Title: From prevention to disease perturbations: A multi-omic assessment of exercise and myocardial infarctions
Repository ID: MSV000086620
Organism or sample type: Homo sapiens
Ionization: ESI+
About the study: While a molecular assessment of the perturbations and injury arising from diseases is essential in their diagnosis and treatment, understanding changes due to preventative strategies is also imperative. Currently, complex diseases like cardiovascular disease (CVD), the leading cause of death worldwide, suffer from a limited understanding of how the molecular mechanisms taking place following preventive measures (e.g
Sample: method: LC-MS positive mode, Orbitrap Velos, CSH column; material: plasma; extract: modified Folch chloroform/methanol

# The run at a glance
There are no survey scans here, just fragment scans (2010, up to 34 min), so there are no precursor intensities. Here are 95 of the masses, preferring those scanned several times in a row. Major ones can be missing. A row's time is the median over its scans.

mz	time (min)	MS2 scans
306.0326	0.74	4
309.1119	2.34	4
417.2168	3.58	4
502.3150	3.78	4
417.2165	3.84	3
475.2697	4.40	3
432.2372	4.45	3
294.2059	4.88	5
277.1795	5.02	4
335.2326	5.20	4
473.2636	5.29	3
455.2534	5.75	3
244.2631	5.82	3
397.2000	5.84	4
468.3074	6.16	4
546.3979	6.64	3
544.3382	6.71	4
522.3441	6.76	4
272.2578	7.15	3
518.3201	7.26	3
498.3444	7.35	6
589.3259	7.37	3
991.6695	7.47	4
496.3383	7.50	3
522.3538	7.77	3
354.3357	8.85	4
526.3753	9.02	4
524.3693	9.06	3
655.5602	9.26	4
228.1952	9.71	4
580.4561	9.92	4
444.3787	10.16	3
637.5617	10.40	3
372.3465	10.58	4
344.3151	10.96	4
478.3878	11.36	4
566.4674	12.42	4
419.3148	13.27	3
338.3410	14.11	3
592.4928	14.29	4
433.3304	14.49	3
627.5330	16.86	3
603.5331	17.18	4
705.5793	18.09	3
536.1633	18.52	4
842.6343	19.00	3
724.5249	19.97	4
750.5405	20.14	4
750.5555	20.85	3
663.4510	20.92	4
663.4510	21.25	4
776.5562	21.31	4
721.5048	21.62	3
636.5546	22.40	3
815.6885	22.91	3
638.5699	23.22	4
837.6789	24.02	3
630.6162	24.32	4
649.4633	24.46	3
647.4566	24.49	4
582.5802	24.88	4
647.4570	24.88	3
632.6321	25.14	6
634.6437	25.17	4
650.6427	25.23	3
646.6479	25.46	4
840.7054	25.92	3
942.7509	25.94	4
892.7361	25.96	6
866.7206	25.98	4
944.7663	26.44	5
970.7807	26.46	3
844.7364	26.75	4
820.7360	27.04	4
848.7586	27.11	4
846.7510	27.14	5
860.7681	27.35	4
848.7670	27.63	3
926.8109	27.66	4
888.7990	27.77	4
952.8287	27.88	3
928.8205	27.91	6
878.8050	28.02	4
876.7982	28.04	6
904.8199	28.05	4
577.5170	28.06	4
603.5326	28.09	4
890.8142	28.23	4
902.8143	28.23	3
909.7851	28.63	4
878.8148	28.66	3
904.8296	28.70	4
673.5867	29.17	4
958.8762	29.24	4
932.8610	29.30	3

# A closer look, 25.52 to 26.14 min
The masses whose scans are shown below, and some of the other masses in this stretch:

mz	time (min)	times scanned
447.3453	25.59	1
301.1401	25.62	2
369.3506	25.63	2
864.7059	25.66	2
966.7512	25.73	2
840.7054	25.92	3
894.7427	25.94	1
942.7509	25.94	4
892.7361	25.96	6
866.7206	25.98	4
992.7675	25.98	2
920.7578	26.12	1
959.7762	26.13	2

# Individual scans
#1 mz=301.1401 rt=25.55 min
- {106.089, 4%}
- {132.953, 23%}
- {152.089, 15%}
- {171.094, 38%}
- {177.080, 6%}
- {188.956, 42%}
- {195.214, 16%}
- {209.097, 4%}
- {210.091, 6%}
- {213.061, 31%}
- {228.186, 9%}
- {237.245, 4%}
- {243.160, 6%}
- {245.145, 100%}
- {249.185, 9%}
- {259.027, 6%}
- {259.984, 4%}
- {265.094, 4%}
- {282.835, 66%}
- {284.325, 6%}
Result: Ion formula probably C16H22NaO4+. This scan alone may not settle the call.

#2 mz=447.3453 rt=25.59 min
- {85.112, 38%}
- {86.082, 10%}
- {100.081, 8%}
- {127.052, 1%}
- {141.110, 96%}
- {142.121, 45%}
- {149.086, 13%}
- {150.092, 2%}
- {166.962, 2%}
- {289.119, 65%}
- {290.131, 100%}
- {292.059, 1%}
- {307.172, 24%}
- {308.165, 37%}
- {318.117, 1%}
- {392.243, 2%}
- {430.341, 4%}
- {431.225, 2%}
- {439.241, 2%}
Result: Ion formula probably C28H47O4+. This scan alone may not settle the call. Much of the strong signal is not assigned to this ion.

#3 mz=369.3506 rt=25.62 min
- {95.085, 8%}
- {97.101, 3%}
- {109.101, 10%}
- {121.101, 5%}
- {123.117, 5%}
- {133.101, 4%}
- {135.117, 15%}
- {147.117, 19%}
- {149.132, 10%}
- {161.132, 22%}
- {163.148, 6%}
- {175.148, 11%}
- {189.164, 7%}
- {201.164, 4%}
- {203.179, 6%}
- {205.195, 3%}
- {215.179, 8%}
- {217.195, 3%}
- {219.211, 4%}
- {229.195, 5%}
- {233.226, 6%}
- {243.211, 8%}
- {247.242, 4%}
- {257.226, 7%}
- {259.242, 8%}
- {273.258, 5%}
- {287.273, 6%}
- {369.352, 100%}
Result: Ion formula C27H45+; adduct and structure open. (p = 1.00). Likely class: Steroids and steroid derivatives.
Annotated peaks: m/z 95.085 C7H11+; m/z 97.101 C7H13+; m/z 109.101 C8H13+; m/z 121.101 C9H13+; m/z 123.117 C9H15+; m/z 133.101 C10H13+; m/z 135.117 C10H15+; m/z 147.117 C11H15+; m/z 149.132 C11H17+; m/z 161.132 C12H17+; m/z 163.148 C12H19+; m/z 175.148 C13H19+; m/z 189.164 C14H21+; m/z 201.164 C15H21+; m/z 203.179 C15H23+; m/z 205.195 C15H25+; m/z 215.179 C16H23+; m/z 217.195 C16H25+; m/z 219.211 C16H27+; m/z 229.195 C17H25+; m/z 233.226 C17H29+; m/z 243.211 C18H27+; m/z 247.242 C18H31+; m/z 257.226 C19H29+; m/z 259.242 C19H31+; m/z 273.258 C20H33+ loss of C7H12; m/z 287.273 C21H35+ loss of C6H10; m/z 369.352 C27H45+ (precursor)

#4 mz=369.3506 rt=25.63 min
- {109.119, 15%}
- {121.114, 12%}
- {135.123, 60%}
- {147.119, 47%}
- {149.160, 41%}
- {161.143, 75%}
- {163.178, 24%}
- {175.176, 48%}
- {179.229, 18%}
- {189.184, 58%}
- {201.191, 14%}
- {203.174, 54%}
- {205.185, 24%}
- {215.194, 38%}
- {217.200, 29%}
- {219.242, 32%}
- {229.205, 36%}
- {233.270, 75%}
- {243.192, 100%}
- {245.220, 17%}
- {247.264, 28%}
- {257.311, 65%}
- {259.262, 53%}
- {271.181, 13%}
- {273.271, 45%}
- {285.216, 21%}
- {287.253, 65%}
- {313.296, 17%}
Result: Ion formula probably C27H45+. This scan alone may not settle the call. Much of the strong signal is not assigned to this ion.

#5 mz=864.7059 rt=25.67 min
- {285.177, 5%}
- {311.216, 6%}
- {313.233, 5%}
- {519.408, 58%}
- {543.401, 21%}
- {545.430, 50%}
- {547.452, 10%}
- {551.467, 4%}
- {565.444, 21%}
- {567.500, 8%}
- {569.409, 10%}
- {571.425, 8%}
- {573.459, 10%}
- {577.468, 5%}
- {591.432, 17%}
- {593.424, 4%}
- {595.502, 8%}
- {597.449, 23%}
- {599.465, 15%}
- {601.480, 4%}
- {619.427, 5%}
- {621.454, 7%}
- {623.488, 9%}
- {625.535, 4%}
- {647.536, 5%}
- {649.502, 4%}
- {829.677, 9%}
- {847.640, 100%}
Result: Ion formula probably C55H94NO6+.

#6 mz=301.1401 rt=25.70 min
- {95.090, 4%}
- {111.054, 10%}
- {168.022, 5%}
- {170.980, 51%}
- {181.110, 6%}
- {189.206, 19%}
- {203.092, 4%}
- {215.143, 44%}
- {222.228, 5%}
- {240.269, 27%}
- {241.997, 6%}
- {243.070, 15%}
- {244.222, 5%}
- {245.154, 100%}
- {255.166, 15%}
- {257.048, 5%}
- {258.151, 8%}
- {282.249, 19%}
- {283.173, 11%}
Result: Ion formula probably C16H22NaO4+. This scan alone may not settle the call.

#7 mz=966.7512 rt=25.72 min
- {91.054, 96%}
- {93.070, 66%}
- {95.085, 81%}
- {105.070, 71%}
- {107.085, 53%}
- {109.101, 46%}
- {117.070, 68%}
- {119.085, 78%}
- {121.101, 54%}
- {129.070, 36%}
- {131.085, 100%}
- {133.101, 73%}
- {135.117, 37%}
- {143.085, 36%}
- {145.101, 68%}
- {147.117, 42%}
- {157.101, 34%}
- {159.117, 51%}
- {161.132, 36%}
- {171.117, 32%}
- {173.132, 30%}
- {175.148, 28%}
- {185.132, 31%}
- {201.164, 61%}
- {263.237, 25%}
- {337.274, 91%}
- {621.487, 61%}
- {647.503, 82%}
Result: Level 3: TG 60:13 | C63H96O6 | [M+NH4]+.
Annotated peaks: m/z 91.054 C7H7+; m/z 93.070 C7H9+; m/z 95.085 C7H11+; m/z 105.070 C8H9+; m/z 107.085 C8H11+; m/z 109.101 C8H13+; m/z 117.070 C9H9+; m/z 119.085 C9H11+; m/z 121.101 C9H13+; m/z 129.070 C10H9+; m/z 131.085 C10H11+; m/z 133.101 C10H13+; m/z 135.117 C10H15+; m/z 143.085 C11H11+; m/z 145.101 C11H13+; m/z 147.117 C11H15+; m/z 157.101 C12H13+; m/z 159.117 C12H15+; m/z 161.132 C12H17+; m/z 171.117 C13H15+; m/z 173.132 C13H17+; m/z 175.148 C13H19+; m/z 185.132 C14H17+; m/z 201.164 C15H21+; m/z 263.237 C18H31O+; m/z 337.274 C21H37O3+; m/z 621.487 C41H65O4+; m/z 647.503 C43H67O4+

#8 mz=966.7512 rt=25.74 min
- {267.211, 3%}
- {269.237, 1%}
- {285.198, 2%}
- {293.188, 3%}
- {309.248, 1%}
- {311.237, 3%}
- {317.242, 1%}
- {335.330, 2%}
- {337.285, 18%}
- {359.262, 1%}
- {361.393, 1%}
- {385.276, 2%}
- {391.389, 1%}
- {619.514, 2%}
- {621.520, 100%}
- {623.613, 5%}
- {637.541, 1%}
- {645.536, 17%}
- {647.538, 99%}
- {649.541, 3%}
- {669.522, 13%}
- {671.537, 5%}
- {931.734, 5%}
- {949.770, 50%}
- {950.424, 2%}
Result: Ion formula probably C63H100NO6+.

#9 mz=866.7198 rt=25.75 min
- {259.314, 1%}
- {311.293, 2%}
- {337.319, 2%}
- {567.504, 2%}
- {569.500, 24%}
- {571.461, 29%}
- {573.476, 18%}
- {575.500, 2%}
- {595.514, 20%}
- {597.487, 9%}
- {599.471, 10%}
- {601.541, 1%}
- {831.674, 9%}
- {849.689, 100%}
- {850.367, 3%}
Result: Ion formula probably C55H96NO6+.

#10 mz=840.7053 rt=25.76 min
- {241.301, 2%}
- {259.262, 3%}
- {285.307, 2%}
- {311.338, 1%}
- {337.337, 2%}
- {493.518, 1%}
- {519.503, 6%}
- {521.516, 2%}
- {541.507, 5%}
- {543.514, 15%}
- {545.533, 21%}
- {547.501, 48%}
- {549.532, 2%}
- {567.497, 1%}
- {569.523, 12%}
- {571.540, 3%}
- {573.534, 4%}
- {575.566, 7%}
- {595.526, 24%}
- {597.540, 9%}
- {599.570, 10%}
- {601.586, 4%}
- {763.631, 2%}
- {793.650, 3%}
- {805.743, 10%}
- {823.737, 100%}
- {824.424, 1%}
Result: Ion formula probably C53H94NO6+. This scan alone may not settle the call. Much of the strong signal is not assigned to this ion.

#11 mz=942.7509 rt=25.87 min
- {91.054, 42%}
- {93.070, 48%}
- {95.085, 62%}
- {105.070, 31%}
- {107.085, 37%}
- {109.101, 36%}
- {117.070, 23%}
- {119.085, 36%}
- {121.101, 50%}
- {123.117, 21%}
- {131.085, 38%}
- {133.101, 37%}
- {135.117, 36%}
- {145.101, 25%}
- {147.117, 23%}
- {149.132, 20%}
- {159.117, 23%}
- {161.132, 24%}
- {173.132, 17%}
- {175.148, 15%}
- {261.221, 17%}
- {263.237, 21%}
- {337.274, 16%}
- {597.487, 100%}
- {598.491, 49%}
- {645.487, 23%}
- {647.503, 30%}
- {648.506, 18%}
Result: Level 3: TG 58:11 | C61H96O6 | [M+NH4]+.
Annotated peaks: m/z 91.054 C7H7+; m/z 93.070 C7H9+; m/z 95.085 C7H11+; m/z 105.070 C8H9+; m/z 107.085 C8H11+; m/z 109.101 C8H13+; m/z 117.070 C9H9+; m/z 119.085 C9H11+; m/z 121.101 C9H13+; m/z 123.117 C9H15+; m/z 131.085 C10H11+; m/z 133.101 C10H13+; m/z 135.117 C10H15+; m/z 145.101 C11H13+; m/z 147.117 C11H15+; m/z 149.132 C11H17+; m/z 159.117 C12H15+; m/z 161.132 C12H17+; m/z 173.132 C13H17+; m/z 175.148 C13H19+; m/z 261.221 C18H29O+; m/z 263.237 C18H31O+; m/z 337.274 C21H37O3+; m/z 597.487 C39H65O4+; m/z 645.487 C43H65O4+; m/z 647.503 C43H67O4+

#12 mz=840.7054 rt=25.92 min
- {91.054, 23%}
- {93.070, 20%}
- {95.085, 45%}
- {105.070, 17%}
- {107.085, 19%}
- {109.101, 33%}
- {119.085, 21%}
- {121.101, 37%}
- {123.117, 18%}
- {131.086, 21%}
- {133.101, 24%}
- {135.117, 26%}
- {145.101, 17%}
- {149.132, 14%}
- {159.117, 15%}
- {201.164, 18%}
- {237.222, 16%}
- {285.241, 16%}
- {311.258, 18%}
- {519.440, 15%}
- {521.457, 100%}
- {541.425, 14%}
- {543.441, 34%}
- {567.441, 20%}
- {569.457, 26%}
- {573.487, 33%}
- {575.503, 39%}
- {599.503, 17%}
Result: Lipid: TG 50:6 (C53H90O6, [M+NH4]+).
Annotated peaks: m/z 91.054 C7H7+; m/z 93.070 C7H9+; m/z 95.085 C7H11+; m/z 105.070 C8H9+; m/z 107.085 C8H11+; m/z 109.101 C8H13+; m/z 119.085 C9H11+; m/z 121.101 C9H13+; m/z 123.117 C9H15+; m/z 131.086 C10H11+; m/z 133.101 C10H13+; m/z 135.117 C10H15+; m/z 145.101 C11H13+; m/z 149.132 C11H17+; m/z 159.117 C12H15+; m/z 201.164 C15H21+; m/z 237.222 C16H29O+; m/z 285.241 C17H33O3+; m/z 311.258 C19H35O3+; m/z 519.440 C33H59O4+; m/z 521.457 C33H61O4+; m/z 541.425 C35H57O4+; m/z 543.441 C35H59O4+; m/z 567.441 C37H59O4+; m/z 569.457 C37H61O4+; m/z 573.487 C37H65O4+; m/z 575.503 C37H67O4+; m/z 599.503 C39H67O4+

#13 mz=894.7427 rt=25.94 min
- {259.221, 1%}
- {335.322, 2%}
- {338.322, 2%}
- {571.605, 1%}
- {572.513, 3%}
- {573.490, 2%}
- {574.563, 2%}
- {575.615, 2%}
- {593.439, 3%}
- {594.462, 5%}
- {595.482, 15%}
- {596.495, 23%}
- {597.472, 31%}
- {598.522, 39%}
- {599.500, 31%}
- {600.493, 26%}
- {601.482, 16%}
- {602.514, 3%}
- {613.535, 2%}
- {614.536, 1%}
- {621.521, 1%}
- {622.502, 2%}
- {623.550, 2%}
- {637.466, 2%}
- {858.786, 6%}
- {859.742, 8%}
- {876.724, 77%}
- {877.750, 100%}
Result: Ion formula probably C57H98NO6+. What was isolated is the M+2 isotope of that ion.

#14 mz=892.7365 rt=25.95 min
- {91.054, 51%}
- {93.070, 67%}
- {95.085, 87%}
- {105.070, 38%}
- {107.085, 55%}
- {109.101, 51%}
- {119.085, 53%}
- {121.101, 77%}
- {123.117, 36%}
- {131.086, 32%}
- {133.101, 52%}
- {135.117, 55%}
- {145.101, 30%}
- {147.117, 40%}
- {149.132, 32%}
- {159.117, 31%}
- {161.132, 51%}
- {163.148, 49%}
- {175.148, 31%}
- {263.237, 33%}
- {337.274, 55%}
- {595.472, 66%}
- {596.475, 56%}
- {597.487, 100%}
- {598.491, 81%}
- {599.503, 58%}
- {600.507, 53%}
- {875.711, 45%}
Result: Level 3: TG 54:8 | C57H94O6 | [M+NH4]+. Only the total of carbons and double bonds is known.
Annotated peaks: m/z 91.054 C7H7+; m/z 93.070 C7H9+; m/z 95.085 C7H11+; m/z 105.070 C8H9+; m/z 107.085 C8H11+; m/z 109.101 C8H13+; m/z 119.085 C9H11+; m/z 121.101 C9H13+; m/z 123.117 C9H15+; m/z 131.086 C10H11+; m/z 133.101 C10H13+; m/z 135.117 C10H15+; m/z 145.101 C11H13+; m/z 147.117 C11H15+; m/z 149.132 C11H17+; m/z 159.117 C12H15+; m/z 161.132 C12H17+; m/z 163.148 C12H19+; m/z 175.148 C13H19+; m/z 263.237 C18H31O+; m/z 337.274 C21H37O3+; m/z 595.472 C39H63O4+; m/z 597.487 C39H65O4+; m/z 599.503 C39H67O4+; m/z 875.711 C57H95O6+ loss of NH3

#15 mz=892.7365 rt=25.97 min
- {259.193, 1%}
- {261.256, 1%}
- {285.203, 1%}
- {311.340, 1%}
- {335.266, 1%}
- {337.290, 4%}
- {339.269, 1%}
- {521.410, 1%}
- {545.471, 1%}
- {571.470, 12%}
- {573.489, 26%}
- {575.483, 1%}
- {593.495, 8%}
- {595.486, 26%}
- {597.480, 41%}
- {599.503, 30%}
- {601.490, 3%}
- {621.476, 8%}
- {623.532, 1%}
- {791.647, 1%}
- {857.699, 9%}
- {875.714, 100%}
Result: Likely formula C57H94O6 ([M+NH4]+, ion C57H98NO6+). (p = 0.94). Likely class: Glycerolipids.
Annotated peaks: m/z 571.470 C37H63O4+; m/z 573.489 C37H65O4+; m/z 599.503 C39H67O4+; m/z 857.699 C57H93O5+ loss of H2O + NH3; m/z 875.714 C57H95O6+ loss of NH3

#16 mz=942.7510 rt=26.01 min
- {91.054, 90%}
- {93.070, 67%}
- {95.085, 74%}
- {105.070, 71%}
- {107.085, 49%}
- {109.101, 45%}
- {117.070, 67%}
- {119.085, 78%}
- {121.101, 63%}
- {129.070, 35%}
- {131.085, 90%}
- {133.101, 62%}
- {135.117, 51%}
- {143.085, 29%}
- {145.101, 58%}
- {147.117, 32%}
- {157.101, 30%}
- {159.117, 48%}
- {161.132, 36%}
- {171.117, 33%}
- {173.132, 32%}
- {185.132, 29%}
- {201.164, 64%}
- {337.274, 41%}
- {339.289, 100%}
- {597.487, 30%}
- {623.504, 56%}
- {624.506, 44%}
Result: Likely formula C61H96O6 ([M+NH4]+, ion C61H100NO6+). (p = 0.97). Likely class: Glycerolipids.
Annotated peaks: m/z 91.054 C7H7+; m/z 93.070 C7H9+; m/z 95.085 C7H11+; m/z 105.070 C8H9+; m/z 107.085 C8H11+; m/z 109.101 C8H13+; m/z 117.070 C9H9+; m/z 119.085 C9H11+; m/z 121.101 C9H13+; m/z 129.070 C10H9+; m/z 131.085 C10H11+; m/z 133.101 C10H13+; m/z 135.117 C10H15+; m/z 143.085 C11H11+; m/z 145.101 C11H13+; m/z 147.117 C11H15+; m/z 157.101 C12H13+; m/z 159.117 C12H15+; m/z 161.132 C12H17+; m/z 171.117 C13H15+; m/z 173.132 C13H17+; m/z 185.132 C14H17+; m/z 201.164 C15H21+; m/z 337.274 C21H37O3+; m/z 339.289 C21H39O3+; m/z 597.487 C39H65O4+; m/z 623.504 C41H67O4+

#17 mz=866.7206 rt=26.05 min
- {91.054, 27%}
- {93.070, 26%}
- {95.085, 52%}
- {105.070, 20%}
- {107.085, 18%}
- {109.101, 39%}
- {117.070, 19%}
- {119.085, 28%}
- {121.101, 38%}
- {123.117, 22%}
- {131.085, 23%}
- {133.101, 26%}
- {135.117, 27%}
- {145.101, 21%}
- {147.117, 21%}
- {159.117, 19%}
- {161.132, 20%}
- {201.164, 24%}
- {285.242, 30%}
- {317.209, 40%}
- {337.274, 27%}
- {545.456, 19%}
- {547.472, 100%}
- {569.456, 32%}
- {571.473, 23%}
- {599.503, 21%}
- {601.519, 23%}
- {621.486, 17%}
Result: triacylglycerol; TG 52:7; C55H92O6; [M+NH4]+.
Annotated peaks: m/z 91.054 C7H7+; m/z 93.070 C7H9+; m/z 95.085 C7H11+; m/z 105.070 C8H9+; m/z 107.085 C8H11+; m/z 109.101 C8H13+; m/z 117.070 C9H9+; m/z 119.085 C9H11+; m/z 121.101 C9H13+; m/z 123.117 C9H15+; m/z 131.085 C10H11+; m/z 133.101 C10H13+; m/z 135.117 C10H15+; m/z 145.101 C11H13+; m/z 147.117 C11H15+; m/z 159.117 C12H15+; m/z 161.132 C12H17+; m/z 201.164 C15H21+; m/z 285.242 C17H33O3+; m/z 337.274 C21H37O3+; m/z 545.456 C35H61O4+; m/z 547.472 C35H63O4+; m/z 569.456 C37H61O4+; m/z 571.473 C37H63O4+; m/z 599.503 C39H67O4+; m/z 601.519 C39H69O4+; m/z 621.486 C41H65O4+

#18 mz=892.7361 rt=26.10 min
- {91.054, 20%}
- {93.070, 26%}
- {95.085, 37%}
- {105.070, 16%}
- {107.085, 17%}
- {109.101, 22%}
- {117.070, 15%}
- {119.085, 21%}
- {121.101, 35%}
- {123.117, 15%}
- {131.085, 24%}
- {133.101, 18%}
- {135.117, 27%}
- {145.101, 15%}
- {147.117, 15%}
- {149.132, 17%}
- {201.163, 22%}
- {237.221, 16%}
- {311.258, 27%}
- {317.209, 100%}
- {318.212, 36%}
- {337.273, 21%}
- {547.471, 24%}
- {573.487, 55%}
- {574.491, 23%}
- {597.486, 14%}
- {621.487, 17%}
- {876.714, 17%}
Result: [M+NH4]+ of TG 54:8, C57H94O6 (rule-based lipid annotation).
Annotated peaks: m/z 91.054 C7H7+; m/z 93.070 C7H9+; m/z 95.085 C7H11+; m/z 105.070 C8H9+; m/z 107.085 C8H11+; m/z 109.101 C8H13+; m/z 117.070 C9H9+; m/z 119.085 C9H11+; m/z 121.101 C9H13+; m/z 123.117 C9H15+; m/z 131.085 C10H11+; m/z 133.101 C10H13+; m/z 135.117 C10H15+; m/z 145.101 C11H13+; m/z 147.117 C11H15+; m/z 149.132 C11H17+; m/z 201.163 C15H21+; m/z 237.221 C16H29O+; m/z 311.258 C19H35O3+; m/z 337.273 C21H37O3+; m/z 547.471 C35H63O4+; m/z 573.487 C37H65O4+; m/z 597.486 C39H65O4+; m/z 621.487 C41H65O4+

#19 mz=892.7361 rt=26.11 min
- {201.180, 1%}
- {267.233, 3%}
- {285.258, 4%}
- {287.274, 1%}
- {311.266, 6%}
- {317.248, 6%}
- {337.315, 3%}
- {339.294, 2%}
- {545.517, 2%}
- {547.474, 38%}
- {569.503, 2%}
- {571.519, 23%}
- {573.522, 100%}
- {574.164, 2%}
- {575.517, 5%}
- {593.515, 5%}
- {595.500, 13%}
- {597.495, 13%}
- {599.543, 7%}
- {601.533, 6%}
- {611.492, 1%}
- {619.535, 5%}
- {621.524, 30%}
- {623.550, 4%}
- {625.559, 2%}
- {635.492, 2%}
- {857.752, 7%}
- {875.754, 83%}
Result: Ion formula C57H98NO6+; adduct and structure open. (p = 0.97).
Annotated peaks: m/z 285.258 C21H33+; m/z 317.248 C21H33O2+; m/z 547.474 C38H61NO+•; m/z 573.522 C38H69O3+; m/z 575.517 C41H67O+; m/z 601.533 C43H69O+; m/z 621.524 C42H69O3+

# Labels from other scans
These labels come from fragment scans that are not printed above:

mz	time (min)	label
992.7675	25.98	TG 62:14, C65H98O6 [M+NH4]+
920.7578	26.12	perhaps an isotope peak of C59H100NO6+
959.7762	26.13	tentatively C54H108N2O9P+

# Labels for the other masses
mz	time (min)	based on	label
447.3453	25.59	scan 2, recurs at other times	tentatively C28H47O4+ (the spectrum may be mixed) (perhaps background, or a peak's tail)
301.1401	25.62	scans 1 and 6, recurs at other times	tentatively C16H22NaO4+ (perhaps background, or a peak's tail)
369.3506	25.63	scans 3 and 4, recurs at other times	C27H45+ (perhaps background, or a peak's tail)
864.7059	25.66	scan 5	tentatively C55H94NO6+
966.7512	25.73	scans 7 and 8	TG 60:13, C63H96O6 [M+NH4]+
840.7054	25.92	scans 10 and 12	TG 50:6, C53H90O6 [M+NH4]+
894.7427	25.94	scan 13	perhaps an isotope peak of C57H98NO6+
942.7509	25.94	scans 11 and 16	TG 58:11, C61H96O6 [M+NH4]+
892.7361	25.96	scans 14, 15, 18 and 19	TG 54:8, C57H94O6 [M+NH4]+
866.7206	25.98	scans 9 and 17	TG 52:7, C55H92O6 [M+NH4]+